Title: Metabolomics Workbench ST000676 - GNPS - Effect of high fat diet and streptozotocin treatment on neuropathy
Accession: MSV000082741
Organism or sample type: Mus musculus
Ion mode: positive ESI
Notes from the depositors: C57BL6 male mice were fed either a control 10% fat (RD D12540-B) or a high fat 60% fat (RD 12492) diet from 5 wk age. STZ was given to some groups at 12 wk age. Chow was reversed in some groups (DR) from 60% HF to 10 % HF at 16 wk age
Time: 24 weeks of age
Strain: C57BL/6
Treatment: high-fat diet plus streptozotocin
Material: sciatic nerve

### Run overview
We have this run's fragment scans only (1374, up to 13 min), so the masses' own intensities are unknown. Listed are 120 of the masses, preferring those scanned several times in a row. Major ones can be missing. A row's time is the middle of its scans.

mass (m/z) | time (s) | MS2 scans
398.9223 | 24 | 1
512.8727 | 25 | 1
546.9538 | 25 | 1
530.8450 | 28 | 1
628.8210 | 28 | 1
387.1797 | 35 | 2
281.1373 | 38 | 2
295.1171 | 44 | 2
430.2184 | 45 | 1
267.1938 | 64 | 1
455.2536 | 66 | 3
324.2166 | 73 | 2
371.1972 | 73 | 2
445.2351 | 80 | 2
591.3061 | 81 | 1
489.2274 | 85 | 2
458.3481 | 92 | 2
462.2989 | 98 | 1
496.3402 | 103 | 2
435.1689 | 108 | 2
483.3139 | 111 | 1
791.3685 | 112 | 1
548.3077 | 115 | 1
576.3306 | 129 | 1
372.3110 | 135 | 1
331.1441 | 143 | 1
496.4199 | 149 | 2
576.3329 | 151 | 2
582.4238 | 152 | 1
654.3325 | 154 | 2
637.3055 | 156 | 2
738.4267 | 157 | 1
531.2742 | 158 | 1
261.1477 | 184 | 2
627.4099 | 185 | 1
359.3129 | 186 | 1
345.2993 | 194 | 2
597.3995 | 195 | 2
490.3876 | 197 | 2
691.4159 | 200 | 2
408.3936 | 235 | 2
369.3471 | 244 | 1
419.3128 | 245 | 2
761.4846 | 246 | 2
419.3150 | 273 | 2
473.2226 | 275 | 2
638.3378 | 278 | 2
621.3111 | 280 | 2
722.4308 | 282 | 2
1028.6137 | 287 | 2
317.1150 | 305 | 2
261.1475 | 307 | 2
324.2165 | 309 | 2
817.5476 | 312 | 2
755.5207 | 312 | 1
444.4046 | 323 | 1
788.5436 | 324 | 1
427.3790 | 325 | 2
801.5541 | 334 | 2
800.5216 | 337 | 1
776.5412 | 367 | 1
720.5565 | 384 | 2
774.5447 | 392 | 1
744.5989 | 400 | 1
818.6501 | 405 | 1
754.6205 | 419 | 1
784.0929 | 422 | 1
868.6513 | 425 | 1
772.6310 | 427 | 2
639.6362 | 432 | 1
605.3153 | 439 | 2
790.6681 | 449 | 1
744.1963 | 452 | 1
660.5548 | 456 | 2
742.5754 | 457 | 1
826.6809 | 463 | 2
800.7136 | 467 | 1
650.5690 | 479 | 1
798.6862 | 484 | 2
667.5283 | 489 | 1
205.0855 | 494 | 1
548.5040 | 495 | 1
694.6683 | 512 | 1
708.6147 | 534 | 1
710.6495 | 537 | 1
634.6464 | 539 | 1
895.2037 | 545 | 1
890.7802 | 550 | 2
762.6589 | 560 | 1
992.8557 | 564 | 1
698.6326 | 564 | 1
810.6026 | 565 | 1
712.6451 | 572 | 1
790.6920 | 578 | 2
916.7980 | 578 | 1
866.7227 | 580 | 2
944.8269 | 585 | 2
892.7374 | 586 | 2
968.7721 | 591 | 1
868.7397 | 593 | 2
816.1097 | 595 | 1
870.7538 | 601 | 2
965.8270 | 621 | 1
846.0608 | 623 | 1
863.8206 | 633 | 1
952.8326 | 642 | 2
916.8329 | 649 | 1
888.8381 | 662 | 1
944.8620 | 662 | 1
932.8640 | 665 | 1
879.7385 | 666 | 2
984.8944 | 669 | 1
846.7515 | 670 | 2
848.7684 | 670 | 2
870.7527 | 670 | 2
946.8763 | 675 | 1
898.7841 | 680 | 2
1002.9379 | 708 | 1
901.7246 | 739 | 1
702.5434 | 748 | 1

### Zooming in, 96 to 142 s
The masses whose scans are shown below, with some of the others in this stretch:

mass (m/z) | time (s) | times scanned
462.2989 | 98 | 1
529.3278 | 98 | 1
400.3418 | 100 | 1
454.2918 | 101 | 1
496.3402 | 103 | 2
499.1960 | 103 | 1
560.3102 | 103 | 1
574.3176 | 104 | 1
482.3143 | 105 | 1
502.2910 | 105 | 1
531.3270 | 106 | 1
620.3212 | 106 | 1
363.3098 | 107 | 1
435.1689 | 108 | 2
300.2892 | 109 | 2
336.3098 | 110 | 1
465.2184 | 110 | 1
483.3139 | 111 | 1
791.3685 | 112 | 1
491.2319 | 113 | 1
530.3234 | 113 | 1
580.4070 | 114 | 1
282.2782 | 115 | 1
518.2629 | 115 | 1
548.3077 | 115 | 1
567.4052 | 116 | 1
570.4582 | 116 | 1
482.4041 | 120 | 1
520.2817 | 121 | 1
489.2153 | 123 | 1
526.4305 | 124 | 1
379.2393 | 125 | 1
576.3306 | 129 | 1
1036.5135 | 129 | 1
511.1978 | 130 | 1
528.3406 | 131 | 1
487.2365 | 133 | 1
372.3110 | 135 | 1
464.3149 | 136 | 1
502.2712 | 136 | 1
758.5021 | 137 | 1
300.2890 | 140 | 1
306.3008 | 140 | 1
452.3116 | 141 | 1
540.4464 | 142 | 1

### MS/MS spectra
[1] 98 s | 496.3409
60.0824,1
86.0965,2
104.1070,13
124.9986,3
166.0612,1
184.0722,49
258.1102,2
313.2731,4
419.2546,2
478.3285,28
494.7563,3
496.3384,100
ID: Level 3: LPC 16:0 | C24H50NO7P | [M+H]+.

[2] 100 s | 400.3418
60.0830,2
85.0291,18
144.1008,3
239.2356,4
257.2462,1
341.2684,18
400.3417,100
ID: The ion is C23H46NO4+. Estimated probability 1.00.

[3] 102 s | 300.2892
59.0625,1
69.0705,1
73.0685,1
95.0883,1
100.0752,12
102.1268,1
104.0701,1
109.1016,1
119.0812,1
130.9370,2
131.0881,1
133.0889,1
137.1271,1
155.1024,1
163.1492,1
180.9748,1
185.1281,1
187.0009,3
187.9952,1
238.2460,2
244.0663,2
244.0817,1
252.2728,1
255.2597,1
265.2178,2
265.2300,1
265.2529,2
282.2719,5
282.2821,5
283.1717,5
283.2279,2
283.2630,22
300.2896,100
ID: The ion is C18H38NO2+. Estimated probability 1.00.

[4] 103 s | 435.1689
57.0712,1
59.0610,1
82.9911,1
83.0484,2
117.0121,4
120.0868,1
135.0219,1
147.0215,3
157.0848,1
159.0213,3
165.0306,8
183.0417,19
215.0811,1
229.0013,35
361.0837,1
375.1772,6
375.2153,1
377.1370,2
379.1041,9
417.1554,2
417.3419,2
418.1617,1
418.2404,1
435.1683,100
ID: Ion C19H33O7P2+, likely [M+H]+ of C19H32O7P2; structure open. Estimated probability 0.93. Likely class: Benzene and substituted derivatives.
Structure candidates for C19H32O7P2 [M+H]+, most likely first: CC(C)(C)c1ccc(OP2OCC(CO)(COP(O)O)CO2)c(C(C)(C)C)c1 (in silico) 0.20; none of these 0.80

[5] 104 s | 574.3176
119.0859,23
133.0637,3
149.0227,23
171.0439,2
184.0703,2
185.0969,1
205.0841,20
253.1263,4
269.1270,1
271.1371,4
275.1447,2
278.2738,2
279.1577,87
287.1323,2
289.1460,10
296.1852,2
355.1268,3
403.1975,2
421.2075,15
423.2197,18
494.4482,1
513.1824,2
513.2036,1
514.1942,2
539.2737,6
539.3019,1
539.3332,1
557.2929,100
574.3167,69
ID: Formula C26H49NO11 ([M+Na]+), rings plus double bonds: 3. No structure assigned.

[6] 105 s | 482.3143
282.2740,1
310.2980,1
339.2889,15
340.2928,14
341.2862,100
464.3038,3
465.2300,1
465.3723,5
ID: Ion formula probably C23H47NO7P+. What was isolated is the M+2 isotope of that ion.

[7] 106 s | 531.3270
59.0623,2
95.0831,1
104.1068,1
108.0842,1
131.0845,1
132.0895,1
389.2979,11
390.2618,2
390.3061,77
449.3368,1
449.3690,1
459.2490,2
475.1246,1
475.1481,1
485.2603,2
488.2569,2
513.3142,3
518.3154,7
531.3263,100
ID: Ion formula probably C27H49NO7P+. What was isolated is the M+1 isotope of that ion. Estimated probability 0.56.

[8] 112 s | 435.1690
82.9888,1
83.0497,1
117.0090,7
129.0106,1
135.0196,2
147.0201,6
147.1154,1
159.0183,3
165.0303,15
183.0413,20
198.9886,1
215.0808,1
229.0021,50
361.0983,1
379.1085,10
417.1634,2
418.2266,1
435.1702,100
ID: Ion C19H33O7P2+, likely [M+H]+ of C19H32O7P2; structure open. Estimated probability 0.95. Likely class: Benzene and substituted derivatives.
Structure candidates for C19H32O7P2 [M+H]+, most likely first: CC(C)(C)c1ccc(OP2OCC(CO)(COP(O)O)CO2)c(C(C)(C)C)c1 (in silico) 0.20; none of these 0.80

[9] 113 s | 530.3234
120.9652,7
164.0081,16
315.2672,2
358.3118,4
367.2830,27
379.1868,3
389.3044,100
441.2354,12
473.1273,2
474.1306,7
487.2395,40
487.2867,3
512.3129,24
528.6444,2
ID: [M+H]+ of LPE 22:4, C27H48NO7P (rule-based lipid annotation).

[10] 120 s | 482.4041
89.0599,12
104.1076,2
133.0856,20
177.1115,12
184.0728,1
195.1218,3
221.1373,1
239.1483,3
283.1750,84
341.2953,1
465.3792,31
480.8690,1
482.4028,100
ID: Ion C25H56NO7+, likely [M+NH4]+ of C25H52O7; structure open. Estimated probability 0.94. Likely class: Organooxygen compounds.
Structure candidates for C25H52O7 [M+NH4]+, most likely first: CCCCCCCCCCCCCOCCOCCOCCOCCOCCOCCO 0.22; CCCCCCCCCCCC(C)OCCOCCOCCOCCOCCOCCO (in silico) 0.10; none of these 0.68

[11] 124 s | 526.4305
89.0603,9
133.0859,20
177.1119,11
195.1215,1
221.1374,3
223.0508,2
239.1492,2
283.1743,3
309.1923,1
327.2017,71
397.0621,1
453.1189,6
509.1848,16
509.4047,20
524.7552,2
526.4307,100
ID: Ion C27H60NO8+, likely [M+NH4]+ of C27H56O8; structure open. Estimated probability 0.92.

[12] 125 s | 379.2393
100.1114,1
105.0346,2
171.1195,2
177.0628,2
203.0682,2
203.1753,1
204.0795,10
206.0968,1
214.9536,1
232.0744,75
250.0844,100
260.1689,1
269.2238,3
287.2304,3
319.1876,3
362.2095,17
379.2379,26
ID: C24H27NO2, seen as [M+NH4]+; assigned to Octocrylene, CCCCC(CC)COC(=O)C(C#N)=C(c1ccccc1)c1ccccc1. Estimated probability 0.93. Likely class: Benzene and substituted derivatives.
Structure candidates for C24H27NO2 [M+NH4]+, most likely first: Octocrylene, CCCCC(CC)COC(=O)C(C#N)=C(c1ccccc1)c1ccccc1 0.93; none of these 0.07

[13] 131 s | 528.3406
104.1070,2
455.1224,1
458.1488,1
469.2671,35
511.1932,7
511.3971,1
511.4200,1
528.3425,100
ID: Ion C26H52NNaO6P+, likely [M+Na]+ of C26H52NO6P; structure open. Estimated probability 0.99. Likely class: Glycerophospholipids.

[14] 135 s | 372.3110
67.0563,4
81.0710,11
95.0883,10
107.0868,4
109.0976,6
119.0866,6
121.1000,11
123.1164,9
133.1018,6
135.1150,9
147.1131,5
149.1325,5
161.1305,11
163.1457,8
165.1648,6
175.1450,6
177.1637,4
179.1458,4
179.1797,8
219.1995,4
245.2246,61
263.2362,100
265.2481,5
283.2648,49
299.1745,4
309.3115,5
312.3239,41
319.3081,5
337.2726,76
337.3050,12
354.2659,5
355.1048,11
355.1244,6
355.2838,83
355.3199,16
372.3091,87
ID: The ion is C21H42NO4+. Estimated probability 1.00.

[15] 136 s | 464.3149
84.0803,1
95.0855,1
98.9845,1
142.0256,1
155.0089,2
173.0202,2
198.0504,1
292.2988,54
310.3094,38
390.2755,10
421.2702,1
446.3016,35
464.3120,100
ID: [M+H]+ of LPE O-18:2, C23H46NO6P. Estimated probability 0.94.

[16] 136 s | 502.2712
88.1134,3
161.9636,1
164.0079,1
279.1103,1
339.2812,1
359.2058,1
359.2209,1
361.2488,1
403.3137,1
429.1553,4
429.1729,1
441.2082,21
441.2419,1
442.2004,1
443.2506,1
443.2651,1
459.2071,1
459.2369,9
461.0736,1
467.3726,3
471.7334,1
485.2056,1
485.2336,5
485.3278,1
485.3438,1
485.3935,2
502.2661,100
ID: Elutes with scan 15, and together they fit one molecule, C23H46NO6P, as [M+H]+ there and [M+K]+ here. The ion is then C23H46KNO6P+.

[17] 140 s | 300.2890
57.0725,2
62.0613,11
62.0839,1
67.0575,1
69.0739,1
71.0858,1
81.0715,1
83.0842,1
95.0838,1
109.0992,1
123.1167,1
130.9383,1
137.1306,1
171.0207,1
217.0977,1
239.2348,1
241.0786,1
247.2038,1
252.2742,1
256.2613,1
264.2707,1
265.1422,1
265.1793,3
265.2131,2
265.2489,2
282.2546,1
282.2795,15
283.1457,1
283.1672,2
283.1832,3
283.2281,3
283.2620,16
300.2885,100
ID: NAE 16:0, C18H37NO2, [M+H]+; N-acylethanolamine by its class-specific fragments.

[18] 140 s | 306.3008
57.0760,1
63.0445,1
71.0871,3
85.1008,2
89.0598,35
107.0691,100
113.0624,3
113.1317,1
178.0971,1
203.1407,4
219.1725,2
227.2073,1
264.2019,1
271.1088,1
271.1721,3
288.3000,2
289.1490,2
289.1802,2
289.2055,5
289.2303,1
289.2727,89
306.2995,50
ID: Ion C17H40NO3+, likely [M+NH4]+ of C17H36O3; structure open. Estimated probability 0.95.
Structure candidates for C17H36O3 [M+NH4]+, most likely first: 2-(2-tridecoxyethoxy)ethanol, CCCCCCCCCCCCCOCCOCCO 0.44; 2-[2-(11-methyldodecoxy)ethoxy]ethanol, CC(C)CCCCCCCCCCOCCOCCO 0.03; none of these 0.53

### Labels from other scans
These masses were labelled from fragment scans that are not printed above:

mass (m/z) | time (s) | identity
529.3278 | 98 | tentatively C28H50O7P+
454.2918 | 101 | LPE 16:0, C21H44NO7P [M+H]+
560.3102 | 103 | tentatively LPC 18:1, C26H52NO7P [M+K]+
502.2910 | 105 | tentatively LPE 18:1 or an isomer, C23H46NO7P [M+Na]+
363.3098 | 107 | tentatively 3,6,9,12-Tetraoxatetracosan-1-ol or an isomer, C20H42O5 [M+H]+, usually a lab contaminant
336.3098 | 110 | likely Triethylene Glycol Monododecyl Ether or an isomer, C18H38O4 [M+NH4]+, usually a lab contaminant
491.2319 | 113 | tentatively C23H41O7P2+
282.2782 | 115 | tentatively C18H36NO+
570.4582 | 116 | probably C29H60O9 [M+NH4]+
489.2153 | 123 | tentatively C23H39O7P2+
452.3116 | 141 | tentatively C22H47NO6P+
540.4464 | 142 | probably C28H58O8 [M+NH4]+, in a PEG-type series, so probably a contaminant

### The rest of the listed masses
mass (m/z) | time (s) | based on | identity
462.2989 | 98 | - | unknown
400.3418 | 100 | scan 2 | C23H46NO4+
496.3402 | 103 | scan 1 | LPC 16:0, C24H50NO7P [M+H]+
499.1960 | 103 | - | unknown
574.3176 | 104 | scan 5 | probably C26H49NO11 [M+Na]+
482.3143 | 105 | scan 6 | perhaps an isotope peak of C23H47NO7P+
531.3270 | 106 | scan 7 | perhaps an isotope peak of C27H49NO7P+
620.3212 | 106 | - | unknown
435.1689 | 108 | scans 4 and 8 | probably C19H32O7P2 [M+H]+
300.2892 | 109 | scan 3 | C18H38NO2+
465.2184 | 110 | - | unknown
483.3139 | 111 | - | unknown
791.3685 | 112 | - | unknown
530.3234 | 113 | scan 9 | LPE 22:4, C27H48NO7P [M+H]+
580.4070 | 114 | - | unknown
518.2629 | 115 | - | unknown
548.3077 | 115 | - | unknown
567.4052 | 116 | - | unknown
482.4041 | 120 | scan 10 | probably C25H52O7 [M+NH4]+
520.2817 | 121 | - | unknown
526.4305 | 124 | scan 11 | probably C27H56O8 [M+NH4]+
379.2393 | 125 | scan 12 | Octocrylene, C24H27NO2 [M+NH4]+, usually a lab contaminant
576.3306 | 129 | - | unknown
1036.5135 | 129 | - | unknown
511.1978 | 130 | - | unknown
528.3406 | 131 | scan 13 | probably C26H52NO6P [M+Na]+
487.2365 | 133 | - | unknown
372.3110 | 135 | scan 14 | C21H42NO4+
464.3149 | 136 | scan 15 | LPE O-18:2, C23H46NO6P [M+H]+
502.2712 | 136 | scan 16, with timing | probably [M+K]+ of the molecule that gives 464.3149 (LPE O-18:2)
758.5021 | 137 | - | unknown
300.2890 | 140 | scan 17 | NAE 16:0, C18H37NO2 [M+H]+
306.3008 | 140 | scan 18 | probably C17H36O3 [M+NH4]+

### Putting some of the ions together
- At 136 s, 2 masses probably come from one molecule, LPE O-18:2 (C23H46NO6P): 464.3149 [M+H]+ and 502.2712 [M+K]+.